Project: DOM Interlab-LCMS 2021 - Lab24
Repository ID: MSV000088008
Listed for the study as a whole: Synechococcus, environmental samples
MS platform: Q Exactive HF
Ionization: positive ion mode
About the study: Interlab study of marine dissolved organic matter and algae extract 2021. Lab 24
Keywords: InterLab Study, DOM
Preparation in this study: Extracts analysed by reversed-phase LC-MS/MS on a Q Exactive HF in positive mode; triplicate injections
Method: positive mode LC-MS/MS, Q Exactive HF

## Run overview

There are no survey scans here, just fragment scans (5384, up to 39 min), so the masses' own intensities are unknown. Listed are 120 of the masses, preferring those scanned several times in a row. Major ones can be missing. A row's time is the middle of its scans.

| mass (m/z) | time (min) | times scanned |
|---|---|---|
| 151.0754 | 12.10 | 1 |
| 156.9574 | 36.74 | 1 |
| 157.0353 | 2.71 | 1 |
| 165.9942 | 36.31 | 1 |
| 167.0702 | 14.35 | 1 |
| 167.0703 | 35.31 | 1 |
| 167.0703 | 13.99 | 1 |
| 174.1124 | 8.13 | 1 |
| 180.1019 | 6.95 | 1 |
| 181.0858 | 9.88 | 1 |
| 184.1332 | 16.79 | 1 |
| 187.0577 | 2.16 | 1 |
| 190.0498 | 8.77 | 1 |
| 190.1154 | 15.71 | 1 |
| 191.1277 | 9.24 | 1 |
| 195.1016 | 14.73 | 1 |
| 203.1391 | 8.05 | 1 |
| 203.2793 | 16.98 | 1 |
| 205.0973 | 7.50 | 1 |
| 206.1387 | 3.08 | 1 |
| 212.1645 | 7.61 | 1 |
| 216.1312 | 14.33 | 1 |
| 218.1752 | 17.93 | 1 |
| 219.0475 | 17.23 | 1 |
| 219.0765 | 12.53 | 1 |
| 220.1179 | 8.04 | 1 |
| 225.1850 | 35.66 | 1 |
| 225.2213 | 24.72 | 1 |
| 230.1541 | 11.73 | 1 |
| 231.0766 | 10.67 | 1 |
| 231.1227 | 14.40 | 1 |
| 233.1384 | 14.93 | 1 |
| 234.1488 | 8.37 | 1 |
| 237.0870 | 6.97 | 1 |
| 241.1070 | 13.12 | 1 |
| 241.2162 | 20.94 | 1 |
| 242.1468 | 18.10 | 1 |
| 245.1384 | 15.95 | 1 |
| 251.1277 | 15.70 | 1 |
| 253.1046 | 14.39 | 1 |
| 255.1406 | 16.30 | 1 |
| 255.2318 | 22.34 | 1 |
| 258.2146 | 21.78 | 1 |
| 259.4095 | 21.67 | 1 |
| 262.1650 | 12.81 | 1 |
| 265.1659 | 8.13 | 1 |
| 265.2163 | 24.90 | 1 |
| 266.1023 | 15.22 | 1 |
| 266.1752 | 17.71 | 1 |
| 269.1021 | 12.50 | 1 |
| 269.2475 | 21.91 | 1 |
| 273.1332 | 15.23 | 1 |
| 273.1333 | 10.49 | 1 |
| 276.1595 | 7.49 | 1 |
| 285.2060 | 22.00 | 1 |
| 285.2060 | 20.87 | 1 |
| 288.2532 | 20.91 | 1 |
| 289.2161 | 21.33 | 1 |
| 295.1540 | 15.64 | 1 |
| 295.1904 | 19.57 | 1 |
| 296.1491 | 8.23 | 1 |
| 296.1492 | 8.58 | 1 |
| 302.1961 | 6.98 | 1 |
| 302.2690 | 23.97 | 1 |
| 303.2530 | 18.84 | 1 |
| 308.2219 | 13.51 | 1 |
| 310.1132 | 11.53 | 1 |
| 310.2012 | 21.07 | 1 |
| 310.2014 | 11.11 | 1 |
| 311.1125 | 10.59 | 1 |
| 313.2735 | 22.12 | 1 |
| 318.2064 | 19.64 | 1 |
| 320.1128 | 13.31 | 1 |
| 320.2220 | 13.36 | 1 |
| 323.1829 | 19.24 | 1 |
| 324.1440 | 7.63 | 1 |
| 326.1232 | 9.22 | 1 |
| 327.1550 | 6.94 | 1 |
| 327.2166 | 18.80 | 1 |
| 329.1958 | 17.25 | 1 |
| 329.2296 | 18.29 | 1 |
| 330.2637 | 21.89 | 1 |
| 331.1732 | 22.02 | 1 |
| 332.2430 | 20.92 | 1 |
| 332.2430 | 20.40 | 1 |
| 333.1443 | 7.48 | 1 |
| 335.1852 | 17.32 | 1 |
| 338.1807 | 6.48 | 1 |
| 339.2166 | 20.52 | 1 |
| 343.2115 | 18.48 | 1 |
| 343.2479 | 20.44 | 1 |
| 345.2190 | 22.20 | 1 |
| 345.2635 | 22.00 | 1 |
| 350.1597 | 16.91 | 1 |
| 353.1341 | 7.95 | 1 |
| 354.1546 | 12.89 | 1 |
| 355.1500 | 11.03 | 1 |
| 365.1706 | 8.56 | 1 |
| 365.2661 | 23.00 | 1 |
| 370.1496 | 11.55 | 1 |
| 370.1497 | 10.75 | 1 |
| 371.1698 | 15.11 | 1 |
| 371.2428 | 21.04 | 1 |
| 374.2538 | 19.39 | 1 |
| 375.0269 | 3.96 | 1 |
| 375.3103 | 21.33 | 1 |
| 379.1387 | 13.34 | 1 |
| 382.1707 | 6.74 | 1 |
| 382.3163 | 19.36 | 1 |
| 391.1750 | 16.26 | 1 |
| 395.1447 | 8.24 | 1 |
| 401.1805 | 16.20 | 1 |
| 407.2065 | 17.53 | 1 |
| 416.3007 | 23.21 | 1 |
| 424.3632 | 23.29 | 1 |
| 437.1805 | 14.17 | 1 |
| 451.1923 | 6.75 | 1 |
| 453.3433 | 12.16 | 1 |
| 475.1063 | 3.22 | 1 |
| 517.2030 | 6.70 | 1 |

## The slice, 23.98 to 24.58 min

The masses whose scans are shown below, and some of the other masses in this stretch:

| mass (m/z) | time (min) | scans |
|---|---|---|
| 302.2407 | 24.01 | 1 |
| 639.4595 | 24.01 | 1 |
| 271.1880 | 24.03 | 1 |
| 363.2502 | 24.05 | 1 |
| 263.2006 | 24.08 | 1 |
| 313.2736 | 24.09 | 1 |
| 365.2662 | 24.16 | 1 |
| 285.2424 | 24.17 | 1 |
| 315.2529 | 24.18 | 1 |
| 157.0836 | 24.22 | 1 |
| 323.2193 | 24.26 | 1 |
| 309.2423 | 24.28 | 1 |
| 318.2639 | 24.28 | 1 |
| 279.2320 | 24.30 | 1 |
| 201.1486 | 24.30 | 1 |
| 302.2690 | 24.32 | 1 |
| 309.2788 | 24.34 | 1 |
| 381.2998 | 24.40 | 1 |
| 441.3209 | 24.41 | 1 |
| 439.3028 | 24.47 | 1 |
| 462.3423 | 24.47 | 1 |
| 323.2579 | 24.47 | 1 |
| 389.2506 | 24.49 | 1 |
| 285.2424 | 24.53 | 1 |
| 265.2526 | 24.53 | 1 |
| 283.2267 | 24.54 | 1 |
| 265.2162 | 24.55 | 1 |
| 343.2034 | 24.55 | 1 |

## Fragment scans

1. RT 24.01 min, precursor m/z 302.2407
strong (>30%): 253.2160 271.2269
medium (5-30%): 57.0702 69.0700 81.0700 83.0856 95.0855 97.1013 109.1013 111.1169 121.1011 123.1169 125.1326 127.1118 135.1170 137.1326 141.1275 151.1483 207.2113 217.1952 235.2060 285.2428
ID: Fragments with one fitting formula: 97.1013 C7H13+, 95.0855 C7H11+, 83.0856 C6H11+, 81.0700 C6H9+, 69.0700 C5H9+, 57.0702 C4H9+.

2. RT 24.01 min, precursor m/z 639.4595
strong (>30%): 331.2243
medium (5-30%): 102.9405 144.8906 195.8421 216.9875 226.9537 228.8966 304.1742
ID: A weak lead: FA 18:3;O methyl ester, C19H32O3, [2M+Na]+. Another ion of the same compound would help confirm this. (p = 0.58).
Assigned peaks:
331.2243 C19H32NaO3+

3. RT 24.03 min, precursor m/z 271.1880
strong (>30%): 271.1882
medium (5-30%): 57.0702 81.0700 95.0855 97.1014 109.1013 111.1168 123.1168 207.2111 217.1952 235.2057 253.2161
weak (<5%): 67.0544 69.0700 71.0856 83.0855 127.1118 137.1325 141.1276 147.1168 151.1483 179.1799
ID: Fragments with one fitting formula: 71.0856 C5H11+, 69.0700 C5H9+, 67.0544 C5H7+, 57.0702 C4H9+.

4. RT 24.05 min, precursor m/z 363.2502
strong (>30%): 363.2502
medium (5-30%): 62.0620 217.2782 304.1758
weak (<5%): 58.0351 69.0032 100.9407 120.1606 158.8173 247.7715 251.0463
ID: Best ion formula, uncertain: C20H36NaO4+. A better scan would help confirm this.

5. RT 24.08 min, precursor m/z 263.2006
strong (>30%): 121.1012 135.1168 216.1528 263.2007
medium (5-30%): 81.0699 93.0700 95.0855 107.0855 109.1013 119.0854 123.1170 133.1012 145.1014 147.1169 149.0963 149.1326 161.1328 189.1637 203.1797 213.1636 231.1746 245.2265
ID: Composition C17H27O2+; not identified further. (p = 1.00).
Assigned peaks:
81.0699 C6H9+
93.0700 C7H9+
95.0855 C7H11+
107.0855 C8H11+
109.1013 C8H13+
119.0854 C9H11+
121.1012 C9H13+
123.1170 C9H15+
133.1012 C10H13+
135.1168 C10H15+
145.1014 C11H13+
147.1169 C11H15+
149.0963 C10H13O+
149.1326 C11H17+
161.1328 C12H17+
189.1637 C14H21+
203.1797 C15H23+
213.1636 C16H21+
231.1746 C16H23O+
263.2007 C17H27O2+ precursor

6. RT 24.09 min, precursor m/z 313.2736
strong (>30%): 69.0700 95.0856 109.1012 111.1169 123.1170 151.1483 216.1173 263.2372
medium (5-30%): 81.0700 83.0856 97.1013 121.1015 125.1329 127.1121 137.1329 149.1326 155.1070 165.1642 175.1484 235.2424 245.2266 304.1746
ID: Ion C19H37O3+, likely [M+H]+ of C19H36O3; structure open. (p = 0.86).
Assigned peaks:
69.0700 C5H9+
81.0700 C6H9+
83.0856 C6H11+
95.0856 C7H11+
97.1013 C7H13+
109.1012 C8H13+
111.1169 C8H15+
121.1015 C9H13+
123.1170 C9H15+
125.1329 C9H17+
127.1121 C8H15O+
137.1329 C10H17+
149.1326 C11H17+
151.1483 C11H19+
155.1070 C9H15O2+
165.1642 C12H21+
235.2424 C17H31+
245.2266 C18H29+
263.2372 C18H31O+

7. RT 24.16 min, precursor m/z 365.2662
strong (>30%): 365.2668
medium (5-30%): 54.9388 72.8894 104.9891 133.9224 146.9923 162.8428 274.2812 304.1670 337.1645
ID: Best ion formula, uncertain: C20H38NaO4+. Another ion of the same compound would help confirm this.

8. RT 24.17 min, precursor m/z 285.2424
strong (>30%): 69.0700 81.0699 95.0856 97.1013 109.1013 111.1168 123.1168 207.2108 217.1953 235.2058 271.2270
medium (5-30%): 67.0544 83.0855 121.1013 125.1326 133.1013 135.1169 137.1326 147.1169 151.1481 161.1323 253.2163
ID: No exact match. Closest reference: Nephrosteranic acid, CCCCCCCCCCCC1OC(=O)C(C)C1C(=O)O ([M+H]+ 299.2217), shifted by -13.9793 (+H2 -O). Formula C17H32O3, [M+H]+. The scaffold is a hypothesis.
Assigned peaks:
67.0544 C5H7+
69.0700 C5H9+
81.0699 C6H9+
83.0855 C6H11+
95.0856 C7H11+
97.1013 C7H13+
109.1013 C8H13+
121.1013 C9H13+
123.1168 C9H15+
133.1013 C10H13+
135.1169 C10H15+
137.1326 C10H17+
147.1169 C11H15+
207.2108 C15H27+
217.1953 C16H25+
235.2058 C16H27O+

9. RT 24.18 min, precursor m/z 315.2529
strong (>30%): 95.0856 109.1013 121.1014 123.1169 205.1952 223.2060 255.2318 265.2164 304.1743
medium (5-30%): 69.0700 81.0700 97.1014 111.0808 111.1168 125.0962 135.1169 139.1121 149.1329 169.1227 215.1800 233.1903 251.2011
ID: Ion C18H35O4+, likely [M+H]+ of C18H34O4; structure open. (p = 0.98).
Assigned peaks:
69.0700 C5H9+
81.0700 C6H9+
95.0856 C7H11+
97.1014 C7H13+
109.1013 C8H13+
111.0808 C7H11O+
111.1168 C8H15+
121.1014 C9H13+
123.1169 C9H15+
125.0962 C8H13O+
135.1169 C10H15+
139.1121 C9H15O+
149.1329 C11H17+
169.1227 C10H17O2+
205.1952 C15H25+
215.1800 C16H23+
223.2060 C15H27O+
233.1903 C16H25O+
251.2011 C16H27O2+
255.2318 C16H31O2+
265.2164 C17H29O2+

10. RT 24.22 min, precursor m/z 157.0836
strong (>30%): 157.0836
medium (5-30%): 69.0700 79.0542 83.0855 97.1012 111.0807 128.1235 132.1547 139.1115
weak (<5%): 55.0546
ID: Best ion formula, uncertain: C6H14NaO3+. The call may need more than this one scan.

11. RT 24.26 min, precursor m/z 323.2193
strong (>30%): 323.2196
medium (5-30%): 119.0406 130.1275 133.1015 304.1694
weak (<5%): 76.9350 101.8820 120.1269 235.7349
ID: Composition C17H32NaO4+; not identified further. Another ion of the same compound would help confirm this.

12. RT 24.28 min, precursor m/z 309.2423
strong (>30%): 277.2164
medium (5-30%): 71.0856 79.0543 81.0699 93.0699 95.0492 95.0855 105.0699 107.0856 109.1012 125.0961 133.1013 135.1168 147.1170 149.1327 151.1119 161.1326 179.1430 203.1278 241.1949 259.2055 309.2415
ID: Probably FA 18:3;O methyl ester, C19H32O3, as [M+H]+. (p = 0.75).
Assigned peaks:
71.0856 C5H11+
79.0543 C6H7+
81.0699 C6H9+
93.0699 C7H9+
95.0492 C6H7O+
95.0855 C7H11+
105.0699 C8H9+
107.0856 C8H11+
109.1012 C8H13+
125.0961 C8H13O+
133.1013 C10H13+
135.1168 C10H15+
147.1170 C11H15+
149.1327 C11H17+
151.1119 C10H15O+
161.1326 C12H17+
179.1430 C12H19O+
241.1949 C18H25+
259.2055 C18H27O+
277.2164 C18H29O2+
309.2415 C19H33O3+ precursor

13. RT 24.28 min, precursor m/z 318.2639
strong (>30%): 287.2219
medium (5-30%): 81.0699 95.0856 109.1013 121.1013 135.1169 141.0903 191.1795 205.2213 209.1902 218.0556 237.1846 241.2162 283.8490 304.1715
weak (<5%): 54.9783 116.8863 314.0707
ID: Ion C17H36NO4+, likely [M+NH4]+ of C17H32O4; structure open. (p = 0.93).
Assigned peaks:
81.0699 C6H9+
95.0856 C7H11+
109.1013 C8H13+
121.1013 C9H13+
135.1169 C10H15+
141.0903 C8H13O2+
191.1795 C14H23+
209.1902 C14H25O+
237.1846 C15H25O2+
241.2162 C15H29O2+
287.2219 C16H31O4+

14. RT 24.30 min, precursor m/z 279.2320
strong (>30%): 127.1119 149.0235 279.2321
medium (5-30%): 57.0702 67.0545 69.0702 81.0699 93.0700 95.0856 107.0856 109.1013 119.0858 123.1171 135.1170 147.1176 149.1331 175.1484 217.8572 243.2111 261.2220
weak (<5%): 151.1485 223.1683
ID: Composition C18H31O2+; not identified further. (p = 0.99).
Assigned peaks:
57.0702 C4H9+
67.0545 C5H7+
69.0702 C5H9+
81.0699 C6H9+
93.0700 C7H9+
95.0856 C7H11+
107.0856 C8H11+
109.1013 C8H13+
119.0858 C9H11+
123.1171 C9H15+
127.1119 C8H15O+
135.1170 C10H15+
147.1176 C11H15+
149.1331 C11H17+
151.1485 C11H19+
175.1484 C13H19+
243.2111 C18H27+
261.2220 C18H29O+
279.2321 C18H31O2+ precursor

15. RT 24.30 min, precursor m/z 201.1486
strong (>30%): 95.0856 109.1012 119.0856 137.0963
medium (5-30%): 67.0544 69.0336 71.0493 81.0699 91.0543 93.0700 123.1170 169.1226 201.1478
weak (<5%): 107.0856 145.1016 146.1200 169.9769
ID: Composition C11H21O3+; not identified further. (p = 1.00).
Assigned peaks:
67.0544 C5H7+
69.0336 C4H5O+
71.0493 C4H7O+
81.0699 C6H9+
91.0543 C7H7+
93.0700 C7H9+
95.0856 C7H11+
109.1012 C8H13+
119.0856 C9H11+
123.1170 C9H15+
137.0963 C9H13O+
169.1226 C10H17O2+
201.1478 C11H21O3+ precursor

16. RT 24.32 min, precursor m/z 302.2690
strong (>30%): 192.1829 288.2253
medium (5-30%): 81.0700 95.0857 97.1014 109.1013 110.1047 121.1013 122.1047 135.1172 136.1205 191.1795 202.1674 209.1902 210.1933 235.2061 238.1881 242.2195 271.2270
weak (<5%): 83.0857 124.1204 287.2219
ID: Best ion formula, uncertain: C17H36NO3+. Another ion of the same compound would help confirm this. Much of the strong signal is not assigned to this ion.

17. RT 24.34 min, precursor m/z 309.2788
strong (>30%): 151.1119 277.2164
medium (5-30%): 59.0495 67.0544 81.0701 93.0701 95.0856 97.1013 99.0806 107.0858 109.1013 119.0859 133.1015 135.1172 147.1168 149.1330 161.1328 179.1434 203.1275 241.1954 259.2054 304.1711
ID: Composition C20H37O2+; not identified further. (p = 1.00).
Assigned peaks:
59.0495 C3H7O+
67.0544 C5H7+
81.0701 C6H9+
93.0701 C7H9+
95.0856 C7H11+
97.1013 C7H13+
99.0806 C6H11O+
107.0858 C8H11+
109.1013 C8H13+
119.0859 C9H11+
133.1015 C10H13+
135.1172 C10H15+
147.1168 C11H15+
149.1330 C11H17+
151.1119 C10H15O+
161.1328 C12H17+
179.1434 C12H19O+

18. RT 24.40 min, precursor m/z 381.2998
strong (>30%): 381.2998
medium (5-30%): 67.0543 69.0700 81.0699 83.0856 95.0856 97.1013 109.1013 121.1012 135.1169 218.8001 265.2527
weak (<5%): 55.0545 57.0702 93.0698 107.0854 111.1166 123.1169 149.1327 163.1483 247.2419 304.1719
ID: Composition C23H41O4+; not identified further. (p = 1.00). Class: Glycerolipids.
Assigned peaks:
55.0545 C4H7+
57.0702 C4H9+
67.0543 C5H7+
69.0700 C5H9+
81.0699 C6H9+
83.0856 C6H11+
93.0698 C7H9+
95.0856 C7H11+
97.1013 C7H13+
107.0854 C8H11+
109.1013 C8H13+
111.1166 C8H15+
121.1012 C9H13+
123.1169 C9H15+
135.1169 C10H15+
149.1327 C11H17+
163.1483 C12H19+
247.2419 C18H31+
265.2527 C18H33O+
381.2998 C23H41O4+ precursor

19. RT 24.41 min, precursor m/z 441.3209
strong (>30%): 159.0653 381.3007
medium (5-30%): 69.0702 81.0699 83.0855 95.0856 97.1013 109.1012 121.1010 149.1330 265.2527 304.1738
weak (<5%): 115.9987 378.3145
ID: Ion C25H45O6+, likely [M+H]+ of C25H44O6; structure open. (p = 0.92). Class: Glycerolipids.
Assigned peaks:
69.0702 C5H9+
81.0699 C6H9+
83.0855 C6H11+
95.0856 C7H11+
97.1013 C7H13+
109.1012 C8H13+
121.1010 C9H13+
149.1330 C11H17+
159.0653 C7H11O4+
265.2527 C18H33O+
381.3007 C23H41O4+

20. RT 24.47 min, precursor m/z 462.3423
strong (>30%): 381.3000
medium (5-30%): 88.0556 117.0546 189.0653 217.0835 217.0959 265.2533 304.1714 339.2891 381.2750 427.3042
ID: Ion C24H48NO7+, likely [M+NH4]+ of C24H44O7; structure open. (p = 0.83).
Assigned peaks:
117.0546 C5H9O3+
265.2533 C18H33O+
339.2891 C21H39O3+
381.3000 C23H41O4+

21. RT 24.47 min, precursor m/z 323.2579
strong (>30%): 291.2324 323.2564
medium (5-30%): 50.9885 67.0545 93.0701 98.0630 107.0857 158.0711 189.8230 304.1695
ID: Composition C20H35O3+; not identified further. A better scan would help confirm this. (p = 0.97).
Assigned peaks:
67.0545 C5H7+
93.0701 C7H9+
107.0857 C8H11+
291.2324 C19H31O2+
323.2564 C20H35O3+ precursor

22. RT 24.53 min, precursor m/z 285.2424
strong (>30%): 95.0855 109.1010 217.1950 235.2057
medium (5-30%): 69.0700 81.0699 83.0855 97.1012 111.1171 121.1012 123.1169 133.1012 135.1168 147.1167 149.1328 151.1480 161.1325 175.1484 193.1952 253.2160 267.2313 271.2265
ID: Composition C17H33O3+; not identified further. (p = 1.00).
Assigned peaks:
69.0700 C5H9+
81.0699 C6H9+
83.0855 C6H11+
95.0855 C7H11+
97.1012 C7H13+
109.1010 C8H13+
111.1171 C8H15+
121.1012 C9H13+
123.1169 C9H15+
133.1012 C10H13+
135.1168 C10H15+
147.1167 C11H15+
149.1328 C11H17+
151.1480 C11H19+
193.1952 C14H25+
217.1950 C16H25+
235.2057 C16H27O+
253.2160 C16H29O2+
267.2313 C17H31O2+
271.2265 C16H31O3+

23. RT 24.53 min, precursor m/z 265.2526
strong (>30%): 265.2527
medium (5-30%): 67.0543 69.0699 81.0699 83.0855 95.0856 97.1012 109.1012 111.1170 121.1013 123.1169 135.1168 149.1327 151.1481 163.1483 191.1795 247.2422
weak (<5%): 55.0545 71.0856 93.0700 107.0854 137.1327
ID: Composition C18H33O+; not identified further. (p = 1.00). Class: Fatty Acyls.
Assigned peaks:
55.0545 C4H7+
67.0543 C5H7+
69.0699 C5H9+
71.0856 C5H11+
81.0699 C6H9+
83.0855 C6H11+
93.0700 C7H9+
95.0856 C7H11+
97.1012 C7H13+
107.0854 C8H11+
109.1012 C8H13+
111.1170 C8H15+
121.1013 C9H13+
123.1169 C9H15+
135.1168 C10H15+
137.1327 C10H17+
149.1327 C11H17+
151.1481 C11H19+
163.1483 C12H19+
191.1795 C14H23+
247.2422 C18H31+
265.2527 C18H33O+ precursor

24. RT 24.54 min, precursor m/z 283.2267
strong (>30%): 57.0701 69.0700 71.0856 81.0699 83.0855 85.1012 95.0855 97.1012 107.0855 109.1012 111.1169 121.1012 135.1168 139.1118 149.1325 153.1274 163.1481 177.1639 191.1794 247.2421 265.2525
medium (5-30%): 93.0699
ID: Best ion formula, uncertain: C17H31O3+. (p = 0.84).
Assigned peaks:
57.0701 C4H9+
69.0700 C5H9+
71.0856 C5H11+
81.0699 C6H9+
83.0855 C6H11+
85.1012 C6H13+
93.0699 C7H9+
95.0855 C7H11+
97.1012 C7H13+
107.0855 C8H11+
109.1012 C8H13+
111.1169 C8H15+
121.1012 C9H13+
135.1168 C10H15+
139.1118 C9H15O+
149.1325 C11H17+
153.1274 C10H17O+
163.1481 C12H19+
177.1639 C13H21+
191.1794 C14H23+

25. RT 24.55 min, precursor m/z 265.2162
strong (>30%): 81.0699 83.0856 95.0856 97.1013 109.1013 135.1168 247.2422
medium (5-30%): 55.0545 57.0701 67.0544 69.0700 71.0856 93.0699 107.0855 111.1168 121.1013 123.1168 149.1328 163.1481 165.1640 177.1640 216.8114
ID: Composition C17H29O2+; not identified further. (p = 1.00).
Assigned peaks:
55.0545 C4H7+
57.0701 C4H9+
67.0544 C5H7+
69.0700 C5H9+
71.0856 C5H11+
81.0699 C6H9+
83.0856 C6H11+
93.0699 C7H9+
95.0856 C7H11+
97.1013 C7H13+
107.0855 C8H11+
109.1013 C8H13+
111.1168 C8H15+
121.1013 C9H13+
123.1168 C9H15+
135.1168 C10H15+
149.1328 C11H17+
163.1481 C12H19+
165.1640 C12H21+
177.1640 C13H21+

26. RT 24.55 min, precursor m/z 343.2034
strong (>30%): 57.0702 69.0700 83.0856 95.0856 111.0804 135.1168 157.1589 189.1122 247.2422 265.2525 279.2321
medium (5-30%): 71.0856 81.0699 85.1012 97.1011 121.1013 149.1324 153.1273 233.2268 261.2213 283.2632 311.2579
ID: Fragments with one fitting formula: 157.1589 C10H21O+, 153.1273 C10H17O+, 149.1324 C11H17+, 135.1168 C10H15+, 121.1013 C9H13+, 111.0804 C7H11O+, 97.1011 C7H13+, 95.0856 C7H11+, 85.1012 C6H13+, 83.0856 C6H11+, 81.0699 C6H9+, 71.0856 C5H11+, 69.0700 C5H9+, 57.0702 C4H9+.

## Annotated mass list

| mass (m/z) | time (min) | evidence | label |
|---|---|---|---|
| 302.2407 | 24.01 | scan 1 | unassigned |
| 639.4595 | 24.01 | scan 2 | tentatively FA 18:3;O methyl ester, C19H32O3 [2M+Na]+ |
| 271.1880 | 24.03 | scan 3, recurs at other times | unassigned (perhaps background, or a peak's tail) |
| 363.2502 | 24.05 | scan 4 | tentatively C20H36NaO4+ |
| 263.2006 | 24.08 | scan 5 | C17H27O2+ |
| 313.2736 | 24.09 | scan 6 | probably C19H36O3 [M+H]+ |
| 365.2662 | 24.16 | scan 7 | tentatively C20H38NaO4+ |
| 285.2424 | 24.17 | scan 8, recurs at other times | probably C17H32O3 [M+H]+ (perhaps background, or a peak's tail) |
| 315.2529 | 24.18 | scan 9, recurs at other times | probably C18H34O4 [M+H]+ (perhaps background, or a peak's tail) |
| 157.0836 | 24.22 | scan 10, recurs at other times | tentatively C6H14NaO3+ (perhaps background, or a peak's tail) |
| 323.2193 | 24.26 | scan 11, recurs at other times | probably C17H32NaO4+ (perhaps background, or a peak's tail) |
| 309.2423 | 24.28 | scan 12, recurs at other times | likely FA 18:3;O methyl ester, C19H32O3 [M+H]+ (perhaps background, or a peak's tail) |
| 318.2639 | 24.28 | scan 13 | probably C17H32O4 [M+NH4]+ |
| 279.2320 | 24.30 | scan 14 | C18H31O2+ |
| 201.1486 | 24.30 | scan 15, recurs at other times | C11H21O3+ (perhaps background, or a peak's tail) |
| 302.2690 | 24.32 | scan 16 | tentatively C17H36NO3+ (the spectrum may be mixed) |
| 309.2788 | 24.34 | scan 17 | C20H37O2+ |
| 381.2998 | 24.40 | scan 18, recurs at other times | C23H41O4+ (perhaps background, or a peak's tail) |
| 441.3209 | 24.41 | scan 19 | probably C25H44O6 [M+H]+ |
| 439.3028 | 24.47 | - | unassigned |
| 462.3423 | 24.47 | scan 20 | probably C24H44O7 [M+NH4]+ |
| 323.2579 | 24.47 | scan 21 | probably C20H35O3+ |
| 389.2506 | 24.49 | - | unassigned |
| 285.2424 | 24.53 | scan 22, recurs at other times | C17H33O3+ (perhaps background, or a peak's tail) |
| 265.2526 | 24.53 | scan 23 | C18H33O+ |
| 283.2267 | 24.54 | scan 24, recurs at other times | tentatively C17H31O3+ (perhaps background, or a peak's tail) |
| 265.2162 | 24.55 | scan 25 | C17H29O2+ |
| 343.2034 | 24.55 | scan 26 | unassigned |